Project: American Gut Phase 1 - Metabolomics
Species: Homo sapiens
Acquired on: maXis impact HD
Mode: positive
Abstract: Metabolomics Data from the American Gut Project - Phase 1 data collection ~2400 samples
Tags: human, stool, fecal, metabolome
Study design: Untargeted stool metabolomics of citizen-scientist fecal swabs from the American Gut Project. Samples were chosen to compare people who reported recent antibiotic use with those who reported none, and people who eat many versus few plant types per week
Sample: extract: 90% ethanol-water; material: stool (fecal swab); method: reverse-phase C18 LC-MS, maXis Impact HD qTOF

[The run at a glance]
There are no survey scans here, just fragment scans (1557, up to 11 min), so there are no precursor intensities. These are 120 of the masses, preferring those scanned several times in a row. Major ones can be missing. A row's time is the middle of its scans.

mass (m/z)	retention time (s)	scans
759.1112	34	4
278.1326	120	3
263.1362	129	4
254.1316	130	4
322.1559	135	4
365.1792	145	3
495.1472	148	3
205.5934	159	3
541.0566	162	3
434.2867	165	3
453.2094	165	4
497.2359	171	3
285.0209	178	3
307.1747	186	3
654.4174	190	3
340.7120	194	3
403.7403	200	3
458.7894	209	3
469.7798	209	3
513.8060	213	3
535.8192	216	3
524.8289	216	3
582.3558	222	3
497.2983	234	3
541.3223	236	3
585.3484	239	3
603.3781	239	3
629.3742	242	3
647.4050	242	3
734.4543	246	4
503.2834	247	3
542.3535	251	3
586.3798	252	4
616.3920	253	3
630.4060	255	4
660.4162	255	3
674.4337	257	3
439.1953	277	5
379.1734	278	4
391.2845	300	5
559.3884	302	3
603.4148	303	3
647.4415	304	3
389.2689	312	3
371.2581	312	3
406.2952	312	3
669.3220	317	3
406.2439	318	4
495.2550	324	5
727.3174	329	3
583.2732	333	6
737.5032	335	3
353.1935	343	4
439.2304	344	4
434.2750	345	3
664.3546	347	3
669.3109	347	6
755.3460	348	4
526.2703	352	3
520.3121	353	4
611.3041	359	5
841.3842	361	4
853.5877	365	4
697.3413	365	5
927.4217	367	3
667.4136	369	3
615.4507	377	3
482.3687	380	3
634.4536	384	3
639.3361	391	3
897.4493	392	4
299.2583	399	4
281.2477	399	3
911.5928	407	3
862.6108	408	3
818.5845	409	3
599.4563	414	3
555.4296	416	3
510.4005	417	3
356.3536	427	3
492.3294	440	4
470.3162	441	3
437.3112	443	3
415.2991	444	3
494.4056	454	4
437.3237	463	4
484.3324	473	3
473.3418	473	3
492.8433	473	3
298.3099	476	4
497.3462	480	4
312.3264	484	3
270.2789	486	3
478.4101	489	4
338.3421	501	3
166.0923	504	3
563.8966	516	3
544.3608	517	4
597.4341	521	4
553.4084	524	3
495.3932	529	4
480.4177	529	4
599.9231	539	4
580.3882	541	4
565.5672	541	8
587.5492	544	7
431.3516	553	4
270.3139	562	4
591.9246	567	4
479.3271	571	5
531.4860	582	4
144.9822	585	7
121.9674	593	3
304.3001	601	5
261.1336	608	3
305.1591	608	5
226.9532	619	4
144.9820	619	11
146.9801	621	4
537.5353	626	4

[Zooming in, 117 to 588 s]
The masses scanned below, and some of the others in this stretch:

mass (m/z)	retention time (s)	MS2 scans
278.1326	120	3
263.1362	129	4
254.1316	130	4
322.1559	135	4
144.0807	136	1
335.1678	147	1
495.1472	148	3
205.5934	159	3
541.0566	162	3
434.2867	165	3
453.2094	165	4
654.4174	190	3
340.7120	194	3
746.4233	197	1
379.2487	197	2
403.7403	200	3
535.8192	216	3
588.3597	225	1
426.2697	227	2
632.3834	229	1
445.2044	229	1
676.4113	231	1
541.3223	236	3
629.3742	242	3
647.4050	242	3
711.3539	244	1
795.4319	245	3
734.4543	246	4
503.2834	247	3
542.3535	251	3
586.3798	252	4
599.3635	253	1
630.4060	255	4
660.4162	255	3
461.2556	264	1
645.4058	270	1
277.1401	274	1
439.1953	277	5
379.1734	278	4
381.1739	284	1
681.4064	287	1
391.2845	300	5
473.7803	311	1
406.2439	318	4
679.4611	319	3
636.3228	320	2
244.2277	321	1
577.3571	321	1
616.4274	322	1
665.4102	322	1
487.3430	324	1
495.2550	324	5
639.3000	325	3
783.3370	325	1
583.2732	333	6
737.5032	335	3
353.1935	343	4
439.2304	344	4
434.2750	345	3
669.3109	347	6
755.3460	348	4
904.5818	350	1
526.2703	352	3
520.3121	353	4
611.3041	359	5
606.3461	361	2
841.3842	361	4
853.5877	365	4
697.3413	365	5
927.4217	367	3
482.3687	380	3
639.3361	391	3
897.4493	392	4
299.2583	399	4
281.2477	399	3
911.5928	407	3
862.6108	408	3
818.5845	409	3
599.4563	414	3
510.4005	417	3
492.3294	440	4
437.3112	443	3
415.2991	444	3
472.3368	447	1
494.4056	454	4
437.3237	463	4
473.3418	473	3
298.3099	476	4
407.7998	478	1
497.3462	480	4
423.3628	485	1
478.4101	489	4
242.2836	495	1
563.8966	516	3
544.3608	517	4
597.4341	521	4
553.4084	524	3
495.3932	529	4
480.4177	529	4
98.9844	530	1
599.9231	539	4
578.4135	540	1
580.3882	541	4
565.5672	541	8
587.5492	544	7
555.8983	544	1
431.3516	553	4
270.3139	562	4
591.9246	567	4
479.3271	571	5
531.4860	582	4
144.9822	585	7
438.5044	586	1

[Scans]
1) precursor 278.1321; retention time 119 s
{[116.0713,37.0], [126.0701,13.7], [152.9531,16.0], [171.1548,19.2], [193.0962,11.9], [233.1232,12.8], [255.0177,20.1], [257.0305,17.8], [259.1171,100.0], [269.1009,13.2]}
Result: Unassigned.

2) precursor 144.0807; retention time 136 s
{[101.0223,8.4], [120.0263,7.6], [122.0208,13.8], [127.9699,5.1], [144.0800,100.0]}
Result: Best ion formula, uncertain: C10H10N+.

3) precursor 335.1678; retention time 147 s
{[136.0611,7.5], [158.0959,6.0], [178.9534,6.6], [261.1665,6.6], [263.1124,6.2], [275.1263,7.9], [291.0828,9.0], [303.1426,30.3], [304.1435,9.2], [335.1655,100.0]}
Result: Losses from the precursor: C2H2O3 to 261.1665.

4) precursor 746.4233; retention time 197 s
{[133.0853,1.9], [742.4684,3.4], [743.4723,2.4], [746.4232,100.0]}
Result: Best ion formula, uncertain: C32H66NaO17+. What was isolated is the M+1 isotope of that ion.

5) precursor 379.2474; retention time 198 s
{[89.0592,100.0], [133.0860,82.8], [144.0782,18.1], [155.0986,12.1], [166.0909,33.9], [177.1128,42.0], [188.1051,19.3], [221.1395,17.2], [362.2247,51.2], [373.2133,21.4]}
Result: Best ion formula, uncertain: C22H35O5+. This scan alone may not settle the call. Estimated probability 0.71.

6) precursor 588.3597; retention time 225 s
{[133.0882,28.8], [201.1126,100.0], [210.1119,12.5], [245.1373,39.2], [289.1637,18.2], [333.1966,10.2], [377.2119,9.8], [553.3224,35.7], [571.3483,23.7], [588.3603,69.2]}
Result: Best ion formula, uncertain: C26H54NO13+. This scan alone may not settle the call. Estimated probability 0.71.
Peak assignments:
588.3603: C26H54NO13+ precursor
553.3224: C26H49O12+ (loss of H2O + NH3)
289.1637: C14H25O6+
245.1373: C12H21O5+
210.1119: C11H16NO3+
201.1126: C10H17O4+

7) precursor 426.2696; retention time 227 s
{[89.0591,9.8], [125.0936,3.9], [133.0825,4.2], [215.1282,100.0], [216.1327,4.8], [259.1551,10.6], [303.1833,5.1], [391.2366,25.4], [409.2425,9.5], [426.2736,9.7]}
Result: Ion C19H40NO9+, likely [M+NH4]+ of C19H36O9; structure open. This scan alone may not settle the call. Estimated probability 0.75.
Peak assignments:
426.2736: C19H40NO9+ precursor
409.2425: C19H37O9+ (loss of NH3)
215.1282: C11H19O4+
89.0591: C4H9O2+
Candidates for C19H36O9 [M+NH4]+, with the chance of each:
O=C(O)CCCCCCCC(=O)OCCOCCOCCOCCOCCO (in silico) 11%
something else 89%

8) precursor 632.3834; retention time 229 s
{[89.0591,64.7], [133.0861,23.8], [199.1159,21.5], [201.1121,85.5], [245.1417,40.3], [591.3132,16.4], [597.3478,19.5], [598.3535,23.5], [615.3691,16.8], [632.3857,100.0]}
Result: Best ion formula, uncertain: C28H58NO14+. This scan alone may not settle the call. Estimated probability 0.85.
Peak assignments:
632.3857: C28H58NO14+ precursor
597.3478: C28H53O13+ (loss of H2O + NH3)
245.1417: C15H19NO2+•
201.1121: C10H17O4+
89.0591: C4H9O2+

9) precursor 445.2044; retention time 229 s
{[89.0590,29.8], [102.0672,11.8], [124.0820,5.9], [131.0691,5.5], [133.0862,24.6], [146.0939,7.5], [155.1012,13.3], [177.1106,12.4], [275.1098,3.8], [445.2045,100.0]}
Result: Fragments with one fitting formula: 89.0590 C4H9O2+. Commonly read as 89.0590 (polyethylene glycol unit), though other structures fit.

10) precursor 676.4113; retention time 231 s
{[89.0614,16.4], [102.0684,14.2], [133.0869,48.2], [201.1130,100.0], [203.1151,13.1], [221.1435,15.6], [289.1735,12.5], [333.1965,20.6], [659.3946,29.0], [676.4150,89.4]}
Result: Unknown.

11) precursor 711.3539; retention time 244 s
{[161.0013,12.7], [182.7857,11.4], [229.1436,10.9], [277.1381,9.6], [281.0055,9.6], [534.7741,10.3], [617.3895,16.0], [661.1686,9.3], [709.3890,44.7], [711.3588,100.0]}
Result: No confident match or formula.

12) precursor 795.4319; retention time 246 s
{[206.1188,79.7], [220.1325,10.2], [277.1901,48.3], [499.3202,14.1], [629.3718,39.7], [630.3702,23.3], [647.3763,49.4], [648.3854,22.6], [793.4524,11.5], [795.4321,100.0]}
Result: Ion C46H59N4O8+, likely [M+H]+ of C46H58N4O8; structure open. This scan alone may not settle the call. Estimated probability 0.76.
Peak assignments:
795.4321: C46H59N4O8+ precursor
648.3854: C39H54NO7+
499.3202: C34H43O3+
277.1901: C16H25N2O2+
220.1325: C13H18NO2+
Candidates for C46H58N4O8 [M+H]+, with the chance of each:
O=C(CCc1ccc(O)cc1)NCCCN(CCCCN(CCCNC(=O)CCc1ccc(O)cc1)C(=O)CCc1ccc(O)cc1)C(=O)CCc1ccc(O)cc1 38%
something else 62%

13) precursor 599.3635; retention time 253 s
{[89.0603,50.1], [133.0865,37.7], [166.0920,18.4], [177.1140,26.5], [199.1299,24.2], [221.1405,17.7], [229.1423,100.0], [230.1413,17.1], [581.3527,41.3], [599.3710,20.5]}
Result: [M+H-2H2O]+ of C28H58O15; a weak lead is HO-PEG14-OH, OCCOCCOCCOCCOCCOCCOCCOCCOCCOCCOCCOCCOCCOCCO or something close to it. Estimated probability 0.58.
Peak assignments:
581.3527: C28H53O12+ (loss of H2O)
229.1423: C12H21O4+
89.0603: C4H9O2+
Candidates for C28H58O15 [M+H-2H2O]+, with the chance of each:
HO-PEG14-OH, OCCOCCOCCOCCOCCOCCOCCOCCOCCOCCOCCOCCOCCOCCO 20%
something else 80%

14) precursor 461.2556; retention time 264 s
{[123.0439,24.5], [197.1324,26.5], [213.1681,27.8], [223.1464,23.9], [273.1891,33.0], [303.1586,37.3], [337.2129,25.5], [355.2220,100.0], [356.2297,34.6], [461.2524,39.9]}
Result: Best ion formula, uncertain: C26H37O7+. This scan alone may not settle the call. Some main peaks are unassigned, so the spectrum may be mixed.

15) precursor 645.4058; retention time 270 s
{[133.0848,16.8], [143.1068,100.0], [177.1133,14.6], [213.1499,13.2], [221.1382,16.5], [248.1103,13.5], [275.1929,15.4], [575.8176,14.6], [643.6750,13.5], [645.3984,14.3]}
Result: Ion formula C30H61O14+; adduct and structure open. This scan alone may not settle the call. Estimated probability 0.94.
Peak assignments:
645.3984: C30H61O14+ precursor
221.1382: C10H21O5+
143.1068: C8H15O2+

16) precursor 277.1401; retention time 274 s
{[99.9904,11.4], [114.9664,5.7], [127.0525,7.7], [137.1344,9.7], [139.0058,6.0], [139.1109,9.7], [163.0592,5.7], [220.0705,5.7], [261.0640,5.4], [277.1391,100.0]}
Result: Best ion formula, uncertain: C14H22NaO4+. This ion alone may not settle the call.

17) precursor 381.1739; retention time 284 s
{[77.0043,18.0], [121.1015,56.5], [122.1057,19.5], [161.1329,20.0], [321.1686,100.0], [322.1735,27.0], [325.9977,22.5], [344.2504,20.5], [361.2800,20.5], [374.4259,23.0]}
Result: Fragments with one fitting formula: 161.1329 C12H17+, 121.1015 C9H13+.

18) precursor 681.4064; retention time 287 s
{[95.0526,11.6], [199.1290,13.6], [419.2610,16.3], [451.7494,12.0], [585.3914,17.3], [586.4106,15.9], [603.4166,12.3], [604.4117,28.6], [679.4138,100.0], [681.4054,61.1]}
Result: Unknown.

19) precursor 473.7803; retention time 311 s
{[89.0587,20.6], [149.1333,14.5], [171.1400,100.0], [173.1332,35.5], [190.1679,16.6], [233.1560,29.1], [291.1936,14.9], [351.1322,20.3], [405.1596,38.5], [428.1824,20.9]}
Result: Fragments with one fitting formula: 89.0587 C4H9O2+. Commonly read as 89.0587 (polyethylene glycol unit), though other structures fit.

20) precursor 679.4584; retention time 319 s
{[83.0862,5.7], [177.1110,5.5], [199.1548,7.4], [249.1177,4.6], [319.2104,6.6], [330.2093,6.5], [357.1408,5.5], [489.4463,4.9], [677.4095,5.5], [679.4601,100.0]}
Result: Best ion formula, uncertain: C33H68NaO12+. This ion alone may not settle the call.

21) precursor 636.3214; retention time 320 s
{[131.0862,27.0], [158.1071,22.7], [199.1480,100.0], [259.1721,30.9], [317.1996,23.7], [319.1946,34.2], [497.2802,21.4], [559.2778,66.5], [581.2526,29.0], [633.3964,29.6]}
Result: Fragments with one fitting formula: 131.0862 C10H11+.

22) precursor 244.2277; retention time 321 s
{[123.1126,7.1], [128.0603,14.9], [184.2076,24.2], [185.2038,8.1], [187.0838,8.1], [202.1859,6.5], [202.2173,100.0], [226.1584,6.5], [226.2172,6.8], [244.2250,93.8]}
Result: Best ion formula, uncertain: C14H30NO2+. Estimated probability 0.75.
Peak assignments:
244.2250: C14H30NO2+ precursor
226.2172: C14H28NO+ (loss of H2O)
202.2173: C12H28NO+ (loss of C2H2O)

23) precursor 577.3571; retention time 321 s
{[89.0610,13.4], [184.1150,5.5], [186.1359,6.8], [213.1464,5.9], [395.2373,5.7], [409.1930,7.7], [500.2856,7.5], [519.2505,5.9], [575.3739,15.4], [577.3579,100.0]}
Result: No confident match or formula.

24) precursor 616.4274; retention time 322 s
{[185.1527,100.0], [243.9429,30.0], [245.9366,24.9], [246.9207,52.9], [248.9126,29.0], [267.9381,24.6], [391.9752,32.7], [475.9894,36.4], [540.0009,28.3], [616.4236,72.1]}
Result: Not annotated.

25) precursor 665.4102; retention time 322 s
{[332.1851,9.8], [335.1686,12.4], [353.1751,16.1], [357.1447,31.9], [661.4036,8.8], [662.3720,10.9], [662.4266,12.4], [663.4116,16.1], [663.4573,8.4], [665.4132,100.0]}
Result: Unassigned.

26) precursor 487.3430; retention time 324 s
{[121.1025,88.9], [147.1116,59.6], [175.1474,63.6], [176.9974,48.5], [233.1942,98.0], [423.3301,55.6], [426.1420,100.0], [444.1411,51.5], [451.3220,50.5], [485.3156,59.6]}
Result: Best ion formula, uncertain: C30H47O5+. Some main peaks are unassigned, so the spectrum may be mixed.

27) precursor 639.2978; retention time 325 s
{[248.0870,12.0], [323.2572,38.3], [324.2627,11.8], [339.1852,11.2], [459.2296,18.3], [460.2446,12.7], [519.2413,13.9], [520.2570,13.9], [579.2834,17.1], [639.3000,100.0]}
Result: Best ion formula, uncertain: C30H48NaO13+. This scan alone may not settle the call.

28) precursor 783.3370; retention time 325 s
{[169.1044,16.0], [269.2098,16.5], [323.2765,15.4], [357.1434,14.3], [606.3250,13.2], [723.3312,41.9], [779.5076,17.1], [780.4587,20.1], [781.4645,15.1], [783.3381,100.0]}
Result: Best ion formula, uncertain: C36H56NaO17+. This scan alone may not settle the call.

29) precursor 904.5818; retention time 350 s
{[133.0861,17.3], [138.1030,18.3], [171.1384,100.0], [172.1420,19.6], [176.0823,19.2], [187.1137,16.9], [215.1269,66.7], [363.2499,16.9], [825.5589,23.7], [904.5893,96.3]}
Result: Fragments with one fitting formula: 171.1384 C10H19O2+.

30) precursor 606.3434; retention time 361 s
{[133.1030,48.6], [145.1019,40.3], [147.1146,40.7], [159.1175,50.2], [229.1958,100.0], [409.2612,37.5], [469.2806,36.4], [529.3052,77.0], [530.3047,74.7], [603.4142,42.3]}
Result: Fragments with one fitting formula: 159.1175 C12H15+, 145.1019 C11H13+.

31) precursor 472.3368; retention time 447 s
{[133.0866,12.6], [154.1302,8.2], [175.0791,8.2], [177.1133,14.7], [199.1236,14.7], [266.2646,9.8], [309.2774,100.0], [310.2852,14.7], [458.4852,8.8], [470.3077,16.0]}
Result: Losses from the precursor: C6H10O5 to 310.2852.

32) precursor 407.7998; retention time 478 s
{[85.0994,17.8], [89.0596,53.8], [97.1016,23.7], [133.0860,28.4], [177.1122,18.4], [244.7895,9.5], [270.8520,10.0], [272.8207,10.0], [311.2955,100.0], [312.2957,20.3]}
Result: Fragments with one fitting formula: 97.1016 C7H13+, 89.0596 C4H9O2+. Commonly read as 89.0596 (polyethylene glycol unit), though other structures fit.

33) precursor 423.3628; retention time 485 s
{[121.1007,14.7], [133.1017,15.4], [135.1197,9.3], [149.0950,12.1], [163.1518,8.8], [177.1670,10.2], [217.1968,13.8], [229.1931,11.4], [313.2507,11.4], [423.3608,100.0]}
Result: Best ion formula, uncertain: C30H47O+.

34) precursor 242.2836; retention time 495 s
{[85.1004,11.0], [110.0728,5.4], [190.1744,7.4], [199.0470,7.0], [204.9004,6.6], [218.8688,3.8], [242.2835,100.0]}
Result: Ion formula C16H36N+; adduct and structure open.

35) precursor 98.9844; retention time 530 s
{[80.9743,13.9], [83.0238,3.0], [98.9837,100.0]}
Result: Ion CH4ClO3+, likely [M+H]+ of CH3ClO3; structure open. This scan alone may not settle the call. Estimated probability 0.73.
Peak assignments:
98.9837: CH4ClO3+ precursor
80.9743: CH2ClO2+ (loss of H2O)
Candidates for CH3ClO3 [M+H]+, with the chance of each:
chloromethanetriol, OC(O)(O)Cl 20%
something else 80%

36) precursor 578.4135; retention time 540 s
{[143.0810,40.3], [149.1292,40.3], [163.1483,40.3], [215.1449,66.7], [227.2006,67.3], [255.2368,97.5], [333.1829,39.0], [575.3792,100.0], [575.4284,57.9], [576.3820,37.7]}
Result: Fragments with one fitting formula: 163.1483 C12H19+, 143.0810 C6H11N2O2+.

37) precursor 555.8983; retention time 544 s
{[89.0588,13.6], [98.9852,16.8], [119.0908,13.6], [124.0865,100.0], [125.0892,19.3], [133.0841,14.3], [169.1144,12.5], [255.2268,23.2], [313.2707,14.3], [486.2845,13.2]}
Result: Fragments with one fitting formula: 124.0865 C6H10N3+, 89.0588 C4H9O2+.

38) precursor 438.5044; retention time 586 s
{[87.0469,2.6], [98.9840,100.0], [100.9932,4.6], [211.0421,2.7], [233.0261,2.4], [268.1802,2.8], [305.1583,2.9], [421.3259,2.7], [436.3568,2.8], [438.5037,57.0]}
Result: Reads as inorganic or metal-containing ion. Estimated probability 0.80.

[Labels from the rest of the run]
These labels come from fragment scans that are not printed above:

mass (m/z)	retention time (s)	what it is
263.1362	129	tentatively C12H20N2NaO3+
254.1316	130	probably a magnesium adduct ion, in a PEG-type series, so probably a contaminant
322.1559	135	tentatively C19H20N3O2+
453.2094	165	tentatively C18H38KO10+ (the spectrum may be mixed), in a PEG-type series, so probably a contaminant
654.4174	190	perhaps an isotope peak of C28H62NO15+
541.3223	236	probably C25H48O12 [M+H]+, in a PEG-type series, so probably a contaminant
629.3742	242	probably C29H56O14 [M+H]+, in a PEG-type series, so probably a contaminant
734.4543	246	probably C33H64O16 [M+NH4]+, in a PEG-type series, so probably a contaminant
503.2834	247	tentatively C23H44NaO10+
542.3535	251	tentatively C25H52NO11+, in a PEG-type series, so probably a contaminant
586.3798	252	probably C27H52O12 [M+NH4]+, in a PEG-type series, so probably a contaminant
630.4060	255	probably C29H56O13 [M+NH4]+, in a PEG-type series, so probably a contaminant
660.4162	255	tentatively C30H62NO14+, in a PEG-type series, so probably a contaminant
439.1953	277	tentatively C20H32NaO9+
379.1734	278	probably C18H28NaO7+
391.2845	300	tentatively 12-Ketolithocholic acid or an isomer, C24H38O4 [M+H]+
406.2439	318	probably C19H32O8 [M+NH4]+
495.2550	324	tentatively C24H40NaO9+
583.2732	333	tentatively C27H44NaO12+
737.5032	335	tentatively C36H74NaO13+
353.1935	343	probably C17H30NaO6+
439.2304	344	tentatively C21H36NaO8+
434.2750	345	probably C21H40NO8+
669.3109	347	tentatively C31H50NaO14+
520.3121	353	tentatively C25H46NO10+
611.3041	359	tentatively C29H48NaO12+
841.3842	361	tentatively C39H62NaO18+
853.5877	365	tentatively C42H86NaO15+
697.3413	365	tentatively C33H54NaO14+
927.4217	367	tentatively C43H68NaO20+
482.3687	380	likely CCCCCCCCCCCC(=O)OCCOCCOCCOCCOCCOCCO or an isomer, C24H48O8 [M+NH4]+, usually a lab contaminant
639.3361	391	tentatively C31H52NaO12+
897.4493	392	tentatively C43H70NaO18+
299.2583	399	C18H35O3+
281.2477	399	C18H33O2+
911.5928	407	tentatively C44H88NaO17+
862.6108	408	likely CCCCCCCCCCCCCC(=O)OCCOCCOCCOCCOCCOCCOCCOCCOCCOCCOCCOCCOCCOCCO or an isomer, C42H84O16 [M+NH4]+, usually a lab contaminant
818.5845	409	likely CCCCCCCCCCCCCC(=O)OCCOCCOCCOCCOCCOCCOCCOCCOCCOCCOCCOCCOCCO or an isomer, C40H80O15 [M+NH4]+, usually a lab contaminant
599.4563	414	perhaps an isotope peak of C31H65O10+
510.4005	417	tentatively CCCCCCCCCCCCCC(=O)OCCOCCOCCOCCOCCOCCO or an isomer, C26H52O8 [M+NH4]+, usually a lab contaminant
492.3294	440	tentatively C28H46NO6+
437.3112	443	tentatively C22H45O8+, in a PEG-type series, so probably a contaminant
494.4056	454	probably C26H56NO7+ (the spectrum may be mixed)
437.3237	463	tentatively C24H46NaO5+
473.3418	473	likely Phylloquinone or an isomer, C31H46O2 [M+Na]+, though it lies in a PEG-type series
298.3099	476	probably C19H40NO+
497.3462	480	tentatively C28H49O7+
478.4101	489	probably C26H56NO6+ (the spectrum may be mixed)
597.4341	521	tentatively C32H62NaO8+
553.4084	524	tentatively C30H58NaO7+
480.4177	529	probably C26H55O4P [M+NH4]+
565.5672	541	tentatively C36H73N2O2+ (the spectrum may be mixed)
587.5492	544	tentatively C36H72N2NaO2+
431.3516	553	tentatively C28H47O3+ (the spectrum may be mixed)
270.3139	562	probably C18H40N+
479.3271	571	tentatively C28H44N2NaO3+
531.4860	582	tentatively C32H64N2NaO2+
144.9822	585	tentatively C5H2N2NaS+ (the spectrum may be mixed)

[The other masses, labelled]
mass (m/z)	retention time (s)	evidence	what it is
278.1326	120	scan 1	unassigned
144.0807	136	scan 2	tentatively C10H10N+
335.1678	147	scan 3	unassigned
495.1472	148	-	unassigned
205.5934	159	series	probably a PEG-type polymer or detergent, in a series 44.026 Da apart in neutral mass
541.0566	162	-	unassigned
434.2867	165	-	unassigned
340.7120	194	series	probably a PEG-type polymer or detergent, in a series 44.026 Da apart in neutral mass
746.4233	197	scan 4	perhaps an isotope peak of C32H66NaO17+
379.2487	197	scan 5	tentatively C22H35O5+
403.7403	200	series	probably a PEG-type polymer or detergent, in a series 44.026 Da apart in neutral mass
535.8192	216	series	probably a PEG-type polymer or detergent, in a series 44.026 Da apart in neutral mass
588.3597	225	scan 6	tentatively C26H54NO13+
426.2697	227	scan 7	probably C19H36O9 [M+NH4]+
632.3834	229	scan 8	tentatively C28H58NO14+
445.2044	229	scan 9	unassigned
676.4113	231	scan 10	unassigned
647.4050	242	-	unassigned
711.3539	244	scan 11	unassigned
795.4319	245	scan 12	probably C46H58N4O8 [M+H]+
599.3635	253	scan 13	tentatively HO-PEG14-OH or an isomer, C28H58O15 [M+H-2H2O]+, usually a lab contaminant
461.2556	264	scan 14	tentatively C26H37O7+ (the spectrum may be mixed)
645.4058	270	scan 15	probably C30H61O14+, in a PEG-type series, so probably a contaminant
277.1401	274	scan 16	tentatively C14H22NaO4+
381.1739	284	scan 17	unassigned
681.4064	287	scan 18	unassigned
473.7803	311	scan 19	unassigned
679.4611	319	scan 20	tentatively C33H68NaO12+
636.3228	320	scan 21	unassigned
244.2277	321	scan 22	tentatively C14H30NO2+
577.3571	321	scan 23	unassigned
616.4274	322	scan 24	unassigned
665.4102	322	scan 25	unassigned
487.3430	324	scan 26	tentatively C30H47O5+ (the spectrum may be mixed)
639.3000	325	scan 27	tentatively C30H48NaO13+
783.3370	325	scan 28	tentatively C36H56NaO17+
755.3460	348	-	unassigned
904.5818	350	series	probably a PEG-type polymer or detergent, in a series 44.026 Da apart in neutral mass
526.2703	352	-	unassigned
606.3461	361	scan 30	unassigned
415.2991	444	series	probably a PEG-type polymer or detergent, in a series 44.026 Da apart in neutral mass
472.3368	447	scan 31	unassigned
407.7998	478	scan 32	unassigned
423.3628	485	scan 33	tentatively C30H47O+
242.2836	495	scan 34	probably C16H36N+
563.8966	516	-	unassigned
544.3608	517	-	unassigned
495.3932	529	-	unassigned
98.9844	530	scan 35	probably CH3ClO3 [M+H]+
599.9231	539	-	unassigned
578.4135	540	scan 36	unassigned
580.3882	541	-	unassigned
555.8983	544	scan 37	unassigned
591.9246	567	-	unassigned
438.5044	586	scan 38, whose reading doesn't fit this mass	unassigned